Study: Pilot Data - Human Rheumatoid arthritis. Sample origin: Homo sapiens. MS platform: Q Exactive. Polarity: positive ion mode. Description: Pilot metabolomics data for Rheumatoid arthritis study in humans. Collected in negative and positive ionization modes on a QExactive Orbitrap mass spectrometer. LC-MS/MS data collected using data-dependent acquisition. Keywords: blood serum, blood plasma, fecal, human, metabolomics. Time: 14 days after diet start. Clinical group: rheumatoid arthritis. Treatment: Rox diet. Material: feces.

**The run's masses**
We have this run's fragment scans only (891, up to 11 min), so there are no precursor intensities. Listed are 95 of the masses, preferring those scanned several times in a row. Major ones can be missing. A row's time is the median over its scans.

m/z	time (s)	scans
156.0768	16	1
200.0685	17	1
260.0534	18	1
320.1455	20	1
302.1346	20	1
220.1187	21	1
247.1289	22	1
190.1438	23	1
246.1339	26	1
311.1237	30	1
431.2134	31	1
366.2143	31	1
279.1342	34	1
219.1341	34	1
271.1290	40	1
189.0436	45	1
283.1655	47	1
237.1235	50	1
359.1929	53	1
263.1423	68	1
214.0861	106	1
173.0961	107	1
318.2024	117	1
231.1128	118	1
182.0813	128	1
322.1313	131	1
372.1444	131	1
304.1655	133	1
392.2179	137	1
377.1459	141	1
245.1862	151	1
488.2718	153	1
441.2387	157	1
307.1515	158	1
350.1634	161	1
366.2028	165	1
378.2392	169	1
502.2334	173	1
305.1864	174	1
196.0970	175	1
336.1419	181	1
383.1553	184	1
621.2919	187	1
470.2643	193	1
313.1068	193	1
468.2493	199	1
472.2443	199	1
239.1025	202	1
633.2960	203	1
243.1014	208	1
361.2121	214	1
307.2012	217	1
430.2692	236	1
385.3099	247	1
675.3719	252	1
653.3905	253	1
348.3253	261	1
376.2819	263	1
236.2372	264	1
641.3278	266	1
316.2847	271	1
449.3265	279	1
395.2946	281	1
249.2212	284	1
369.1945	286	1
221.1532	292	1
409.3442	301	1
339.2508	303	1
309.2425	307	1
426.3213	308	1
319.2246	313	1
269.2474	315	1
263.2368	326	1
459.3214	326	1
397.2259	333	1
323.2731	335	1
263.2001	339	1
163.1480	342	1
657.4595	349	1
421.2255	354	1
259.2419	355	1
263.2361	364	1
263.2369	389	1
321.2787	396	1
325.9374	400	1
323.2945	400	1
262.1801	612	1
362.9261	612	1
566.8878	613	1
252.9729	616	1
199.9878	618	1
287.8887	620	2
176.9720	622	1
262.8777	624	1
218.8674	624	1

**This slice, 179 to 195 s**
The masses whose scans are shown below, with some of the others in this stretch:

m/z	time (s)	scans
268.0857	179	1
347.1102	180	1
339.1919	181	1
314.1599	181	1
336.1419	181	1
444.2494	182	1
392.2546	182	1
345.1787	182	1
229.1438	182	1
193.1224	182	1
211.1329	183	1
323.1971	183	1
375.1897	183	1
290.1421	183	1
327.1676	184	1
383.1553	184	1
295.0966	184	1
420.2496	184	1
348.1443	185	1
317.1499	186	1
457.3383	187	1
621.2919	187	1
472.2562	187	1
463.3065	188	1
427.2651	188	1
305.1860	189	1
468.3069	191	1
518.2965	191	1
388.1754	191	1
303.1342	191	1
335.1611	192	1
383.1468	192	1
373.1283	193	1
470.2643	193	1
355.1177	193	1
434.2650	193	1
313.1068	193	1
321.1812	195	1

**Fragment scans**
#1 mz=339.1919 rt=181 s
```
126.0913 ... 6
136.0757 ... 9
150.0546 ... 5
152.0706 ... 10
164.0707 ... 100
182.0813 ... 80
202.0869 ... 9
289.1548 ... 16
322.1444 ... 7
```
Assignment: Low-mass fragments fit 152.0706 C8H10NO2+, 136.0757 C8H10NO+, 126.0913 C7H12NO+. Tentative formulas, best first: C17H27N2O5+ 0.36. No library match.

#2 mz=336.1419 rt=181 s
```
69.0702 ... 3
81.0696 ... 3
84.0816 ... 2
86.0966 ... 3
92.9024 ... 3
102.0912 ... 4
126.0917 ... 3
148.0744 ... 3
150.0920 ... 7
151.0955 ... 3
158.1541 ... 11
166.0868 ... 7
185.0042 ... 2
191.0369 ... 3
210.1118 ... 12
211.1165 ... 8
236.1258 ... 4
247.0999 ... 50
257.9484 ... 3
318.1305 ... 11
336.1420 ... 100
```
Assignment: Ion formula C15H23NNaO6+; adduct and structure open. Another ion of the same compound would help confirm this.

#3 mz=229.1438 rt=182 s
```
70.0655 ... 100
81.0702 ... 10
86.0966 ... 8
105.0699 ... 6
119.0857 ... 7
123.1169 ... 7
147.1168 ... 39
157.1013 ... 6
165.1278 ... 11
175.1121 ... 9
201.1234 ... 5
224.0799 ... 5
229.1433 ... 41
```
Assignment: Losses from the precursor: CH2O2 + H2O to 165.1278. Low-mass fragments fit 165.1278 C11H17O+, 123.1169 C9H15+, 86.0966 C5H12N+, 81.0702 C6H9+, 70.0655 C4H8N+. No confident formula. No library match.

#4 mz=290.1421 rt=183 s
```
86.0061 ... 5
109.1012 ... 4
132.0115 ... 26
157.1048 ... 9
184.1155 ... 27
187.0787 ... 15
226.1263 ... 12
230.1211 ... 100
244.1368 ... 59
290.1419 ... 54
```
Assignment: C13H24NO4S+; most likely C13H23NO4S as [M+H]+. No structure assigned. Estimated probability 0.71. Likely class: Carboxylic acids and derivatives.
Peak formulas, by exact mass:
- 290.1419 = C13H24NO4S+ (precursor)
- 244.1368 = C12H22NO2S+
- 230.1211 = C11H20NO2S+
- 226.1263 = C12H20NOS+
- 187.0787 = C9H15O2S+
- 184.1155 = C10H18NS+
- 157.1048 = C9H17S+
- 132.0115 = C4H6NO2S+
- 109.1012 = C8H13+
- 86.0061 = C3H4NS+

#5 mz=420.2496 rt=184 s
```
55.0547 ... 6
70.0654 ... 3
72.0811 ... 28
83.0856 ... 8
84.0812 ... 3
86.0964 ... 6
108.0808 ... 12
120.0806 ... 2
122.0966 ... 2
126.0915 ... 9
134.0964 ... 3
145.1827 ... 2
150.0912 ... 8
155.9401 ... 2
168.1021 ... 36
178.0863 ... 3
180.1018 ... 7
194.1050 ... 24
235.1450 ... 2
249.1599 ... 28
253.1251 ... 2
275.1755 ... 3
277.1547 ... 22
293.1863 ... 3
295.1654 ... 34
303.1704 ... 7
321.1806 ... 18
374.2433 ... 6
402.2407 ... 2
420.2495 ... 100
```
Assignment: Ion formula C22H34N3O5+; adduct and structure open. Estimated probability 0.98.
Peak formulas, by exact mass:
- 420.2495 = C22H34N3O5+ (precursor)
- 374.2433 = C21H32N3O3+
- 321.1806 = C17H25N2O4+
- 303.1704 = C17H23N2O3+
- 295.1654 = C15H23N2O4+
- 293.1863 = C16H25N2O3+
- 277.1547 = C15H21N2O3+
- 275.1755 = C16H23N2O2+
- 249.1599 = C14H21N2O2+
- 235.1450 = C13H19N2O2+
- 194.1050 = C10H14N2O2+•
- 180.1018 = C10H14NO2+
- 178.0863 = C10H12NO2+
- 168.1021 = C9H14NO2+
- 150.0912 = C9H12NO+
- 134.0964 = C9H12N+
- 126.0915 = C7H12NO+
- 122.0966 = C8H12N+
- 120.0806 = C8H10N+
- 108.0808 = C7H10N+
- 86.0964 = C5H12N+
- 84.0812 = C5H10N+
- 83.0856 = C6H11+
- 72.0811 = C4H10N+
- 70.0654 = C4H8N+
- 55.0547 = C4H7+

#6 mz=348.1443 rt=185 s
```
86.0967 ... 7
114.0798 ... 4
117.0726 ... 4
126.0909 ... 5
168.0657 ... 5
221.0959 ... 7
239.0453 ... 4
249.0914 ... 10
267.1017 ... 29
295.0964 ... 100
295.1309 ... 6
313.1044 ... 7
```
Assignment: C18H22NO6+; most likely C18H18O6 as [M+NH4]+. No structure assigned. Estimated probability 0.94.
Peak formulas, by exact mass:
- 295.0964 = C18H15O4+
- 267.1017 = C17H15O3+
- 249.0914 = C17H13O2+
- 221.0959 = C16H13O+
- 168.0657 = C8H10NO3+

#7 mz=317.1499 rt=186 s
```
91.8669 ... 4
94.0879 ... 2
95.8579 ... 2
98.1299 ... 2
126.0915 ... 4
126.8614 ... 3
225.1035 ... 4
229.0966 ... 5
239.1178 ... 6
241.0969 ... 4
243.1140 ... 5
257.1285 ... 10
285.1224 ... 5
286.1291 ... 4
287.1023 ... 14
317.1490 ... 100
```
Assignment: Ion formula probably C17H21N2O4+. Estimated probability 0.56.
Peak formulas, by exact mass:
- 317.1490 = C17H21N2O4+ (precursor)
- 287.1023 = C15H15N2O4+
- 285.1224 = C16H17N2O3+
- 257.1285 = C15H17N2O2+
- 243.1140 = C14H15N2O2+
- 241.0969 = C14H13N2O2+
- 239.1178 = C15H15N2O+
- 229.0966 = C13H13N2O2+
- 126.0915 = C7H12NO+

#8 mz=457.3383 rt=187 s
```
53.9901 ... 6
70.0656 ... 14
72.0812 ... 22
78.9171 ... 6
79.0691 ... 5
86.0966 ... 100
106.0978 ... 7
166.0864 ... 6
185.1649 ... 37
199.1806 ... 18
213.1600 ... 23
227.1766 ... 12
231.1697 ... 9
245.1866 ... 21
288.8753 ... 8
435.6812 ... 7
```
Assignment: C23H45N4O5+; most likely C23H44N4O5 as [M+H]+. No structure assigned. Estimated probability 0.97.
Peak formulas, by exact mass:
- 245.1866 = C12H25N2O3+
- 231.1697 = C11H23N2O3+
- 213.1600 = C11H21N2O2+
- 199.1806 = C11H23N2O+
- 185.1649 = C10H21N2O+
- 166.0864 = C9H12NO2+
- 106.0978 = C3H12N3O+
- 86.0966 = C5H12N+
- 72.0812 = C4H10N+
- 70.0656 = C4H8N+

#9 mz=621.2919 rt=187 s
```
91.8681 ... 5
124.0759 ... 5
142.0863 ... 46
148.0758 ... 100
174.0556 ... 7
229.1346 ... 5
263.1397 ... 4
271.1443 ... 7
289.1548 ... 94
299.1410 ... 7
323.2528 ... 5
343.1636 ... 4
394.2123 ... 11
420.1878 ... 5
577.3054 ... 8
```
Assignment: C33H41N4O8+; most likely C33H40N4O8 as [M+H]+. No structure assigned. A better scan would help confirm this. Estimated probability 0.85.
Peak formulas, by exact mass:
- 394.2123 = C23H28N3O3+
- 289.1548 = C16H21N2O3+
- 271.1443 = C16H19N2O2+
- 263.1397 = C14H19N2O3+
- 229.1346 = C14H17N2O+
- 174.0556 = C10H8NO2+
- 148.0758 = C9H10NO+
- 142.0863 = C7H12NO2+
- 124.0759 = C7H10NO+

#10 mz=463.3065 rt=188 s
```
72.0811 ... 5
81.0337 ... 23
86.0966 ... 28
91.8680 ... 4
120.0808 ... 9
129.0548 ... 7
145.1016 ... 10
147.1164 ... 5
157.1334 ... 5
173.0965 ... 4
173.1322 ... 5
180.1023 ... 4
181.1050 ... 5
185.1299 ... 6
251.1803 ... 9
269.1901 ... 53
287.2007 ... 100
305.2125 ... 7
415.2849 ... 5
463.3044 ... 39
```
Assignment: Low-mass fragments fit 157.1334 C8H17N2O+, 147.1164 C11H15+, 145.1016 C11H13+, 129.0548 C6H9O3+, 120.0808 C8H10N+, 86.0966 C5H12N+, 81.0337 C5H5O+, 72.0811 C4H10N+. Tentative formulas, best first: C28H39N4O2+ 0.27. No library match.

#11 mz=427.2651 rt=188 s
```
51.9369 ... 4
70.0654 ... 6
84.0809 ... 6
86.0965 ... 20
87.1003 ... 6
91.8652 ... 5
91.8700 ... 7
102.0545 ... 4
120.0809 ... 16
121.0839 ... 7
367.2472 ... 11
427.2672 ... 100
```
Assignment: Low-mass fragments fit 120.0809 C8H10N+, 102.0545 C4H8NO2+, 86.0965 C5H12N+, 84.0809 C5H10N+, 70.0654 C4H8N+. No confident formula. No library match.

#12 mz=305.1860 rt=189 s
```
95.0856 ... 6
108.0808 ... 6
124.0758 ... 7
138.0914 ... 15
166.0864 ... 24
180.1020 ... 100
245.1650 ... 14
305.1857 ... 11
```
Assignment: Ion formula C17H25N2O3+; adduct and structure open. Estimated probability 0.98.
Peak formulas, by exact mass:
- 305.1857 = C17H25N2O3+ (precursor)
- 245.1650 = C15H21N2O+
- 180.1020 = C10H14NO2+
- 166.0864 = C9H12NO2+
- 138.0914 = C8H12NO+
- 124.0758 = C7H10NO+
- 108.0808 = C7H10N+
- 95.0856 = C7H11+

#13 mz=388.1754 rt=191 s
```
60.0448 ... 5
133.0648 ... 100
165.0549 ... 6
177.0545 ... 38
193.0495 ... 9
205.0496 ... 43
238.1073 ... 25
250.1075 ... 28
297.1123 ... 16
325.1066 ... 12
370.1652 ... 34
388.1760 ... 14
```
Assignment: Ion formula probably C21H26NO6+. Estimated probability 0.79.
Peak formulas, by exact mass:
- 388.1760 = C21H26NO6+ (precursor)
- 370.1652 = C21H24NO5+
- 325.1066 = C19H17O5+
- 297.1123 = C18H17O4+
- 250.1075 = C13H16NO4+
- 238.1073 = C12H16NO4+
- 205.0496 = C11H9O4+
- 193.0495 = C10H9O4+
- 177.0545 = C10H9O3+
- 165.0549 = C9H9O3+
- 133.0648 = C9H9O+
- 60.0448 = C2H6NO+

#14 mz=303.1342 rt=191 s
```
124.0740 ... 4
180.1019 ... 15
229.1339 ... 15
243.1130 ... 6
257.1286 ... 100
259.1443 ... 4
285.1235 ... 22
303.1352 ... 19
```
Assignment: C16H19N2O4+; most likely C16H18N2O4 as [M+H]+. No structure assigned. Estimated probability 0.92.
Possible structures for C16H18N2O4 [M+H]+ (probability):
- 0.17 C=CC1=C(C)C(=CC2=C(C)C(CCC(=O)O)C(=O)N2)NC1=O
- 0.83 none of these
Peak formulas, by exact mass:
- 303.1352 = C16H19N2O4+ (precursor)
- 285.1235 = C16H17N2O3+
- 259.1443 = C15H19N2O2+
- 257.1286 = C15H17N2O2+
- 243.1130 = C14H15N2O2+
- 229.1339 = C14H17N2O+
- 180.1019 = C10H14NO2+

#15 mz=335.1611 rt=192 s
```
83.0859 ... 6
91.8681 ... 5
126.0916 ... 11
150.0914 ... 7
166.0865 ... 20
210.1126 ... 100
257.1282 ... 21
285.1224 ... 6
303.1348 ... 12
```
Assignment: Losses from the precursor: CH4O to 303.1348. Low-mass fragments fit 150.0914 C9H12NO+, 126.0916 C7H12NO+, 83.0859 C6H11+. Tentative formulas, best first: C17H23N2O5+ 0.15. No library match.

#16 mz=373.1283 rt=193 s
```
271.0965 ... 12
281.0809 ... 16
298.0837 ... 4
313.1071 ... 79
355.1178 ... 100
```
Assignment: Ion formula C20H21O7+; adduct and structure open. Estimated probability 0.98.
Peak formulas, by exact mass:
- 355.1178 = C20H19O6+
- 313.1071 = C18H17O5+
- 281.0809 = C17H13O4+
- 271.0965 = C16H15O4+

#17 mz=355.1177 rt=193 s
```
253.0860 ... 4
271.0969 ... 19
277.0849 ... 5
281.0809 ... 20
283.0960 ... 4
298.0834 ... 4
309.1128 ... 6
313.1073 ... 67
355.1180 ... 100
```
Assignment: Ion formula C20H19O6+; adduct and structure open. Estimated probability 1.00.
Peak formulas, by exact mass:
- 355.1180 = C20H19O6+ (precursor)
- 313.1073 = C18H17O5+
- 309.1128 = C19H17O4+
- 283.0960 = C17H15O4+
- 281.0809 = C17H13O4+
- 271.0969 = C16H15O4+
- 253.0860 = C16H13O3+

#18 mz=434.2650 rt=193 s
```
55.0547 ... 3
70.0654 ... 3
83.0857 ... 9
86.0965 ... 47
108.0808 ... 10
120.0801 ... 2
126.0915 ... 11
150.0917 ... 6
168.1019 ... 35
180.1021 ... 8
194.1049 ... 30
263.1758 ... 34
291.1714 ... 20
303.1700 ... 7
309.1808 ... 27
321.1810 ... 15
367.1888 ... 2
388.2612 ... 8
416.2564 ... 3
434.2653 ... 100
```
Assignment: Ion formula C23H36N3O5+; adduct and structure open. Estimated probability 0.98.
Peak formulas, by exact mass:
- 434.2653 = C23H36N3O5+ (precursor)
- 388.2612 = C22H34N3O3+
- 321.1810 = C17H25N2O4+
- 309.1808 = C16H25N2O4+
- 303.1700 = C17H23N2O3+
- 291.1714 = C16H23N2O3+
- 263.1758 = C15H23N2O2+
- 194.1049 = C10H14N2O2+•
- 180.1021 = C10H14NO2+
- 168.1019 = C9H14NO2+
- 150.0917 = C9H12NO+
- 126.0915 = C7H12NO+
- 120.0801 = C8H10N+
- 108.0808 = C7H10N+
- 86.0965 = C5H12N+
- 83.0857 = C6H11+
- 70.0654 = C4H8N+
- 55.0547 = C4H7+

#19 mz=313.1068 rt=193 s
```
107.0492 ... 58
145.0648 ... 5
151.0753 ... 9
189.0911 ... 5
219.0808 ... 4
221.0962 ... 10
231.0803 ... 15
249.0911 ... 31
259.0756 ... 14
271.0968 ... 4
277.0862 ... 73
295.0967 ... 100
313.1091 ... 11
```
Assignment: Ion formula C18H17O5+; adduct and structure open. Estimated probability 1.00.
Peak formulas, by exact mass:
- 313.1091 = C18H17O5+ (precursor)
- 295.0967 = C18H15O4+
- 277.0862 = C18H13O3+
- 271.0968 = C16H15O4+
- 259.0756 = C18H11O2+
- 249.0911 = C17H13O2+
- 231.0803 = C17H11O+
- 221.0962 = C16H13O+
- 219.0808 = C16H11O+
- 189.0911 = C12H13O2+
- 151.0753 = C9H11O2+
- 145.0648 = C10H9O+
- 107.0492 = C7H7O+

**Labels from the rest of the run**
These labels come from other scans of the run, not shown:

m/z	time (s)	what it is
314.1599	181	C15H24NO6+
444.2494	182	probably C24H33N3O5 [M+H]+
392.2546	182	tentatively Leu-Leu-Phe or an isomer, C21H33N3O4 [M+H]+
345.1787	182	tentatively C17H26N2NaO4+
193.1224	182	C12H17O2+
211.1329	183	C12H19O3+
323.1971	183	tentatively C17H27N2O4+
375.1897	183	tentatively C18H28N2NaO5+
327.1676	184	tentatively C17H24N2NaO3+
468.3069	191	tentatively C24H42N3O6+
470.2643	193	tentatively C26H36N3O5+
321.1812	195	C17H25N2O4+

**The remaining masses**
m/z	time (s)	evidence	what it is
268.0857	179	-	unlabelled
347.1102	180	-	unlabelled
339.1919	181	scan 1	unlabelled
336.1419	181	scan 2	probably C15H23NNaO6+
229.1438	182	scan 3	unlabelled
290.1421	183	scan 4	probably C13H23NO4S [M+H]+
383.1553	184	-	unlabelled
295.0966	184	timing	probably [M+H-2H2O]+ of the molecule that gives 348.1443 (C18H18O6)
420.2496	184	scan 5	C22H34N3O5+
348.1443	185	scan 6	probably C18H18O6 [M+NH4]+
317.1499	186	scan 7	tentatively C17H21N2O4+
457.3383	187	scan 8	probably C23H44N4O5 [M+H]+
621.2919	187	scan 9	probably C33H40N4O8 [M+H]+
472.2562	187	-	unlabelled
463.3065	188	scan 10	unlabelled
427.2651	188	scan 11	unlabelled
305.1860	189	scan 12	C17H25N2O3+
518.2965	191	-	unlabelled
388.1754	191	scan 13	tentatively C21H26NO6+
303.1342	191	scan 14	probably C16H18N2O4 [M+H]+
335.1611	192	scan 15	unlabelled
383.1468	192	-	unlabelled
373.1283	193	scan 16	C20H21O7+
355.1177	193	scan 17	C20H19O6+
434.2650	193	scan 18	C23H36N3O5+
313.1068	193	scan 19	C18H17O5+

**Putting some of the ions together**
- At 185 s, 2 masses probably come from one molecule, C18H18O6: 348.1443 [M+NH4]+ and 295.0966 [M+H-2H2O]+.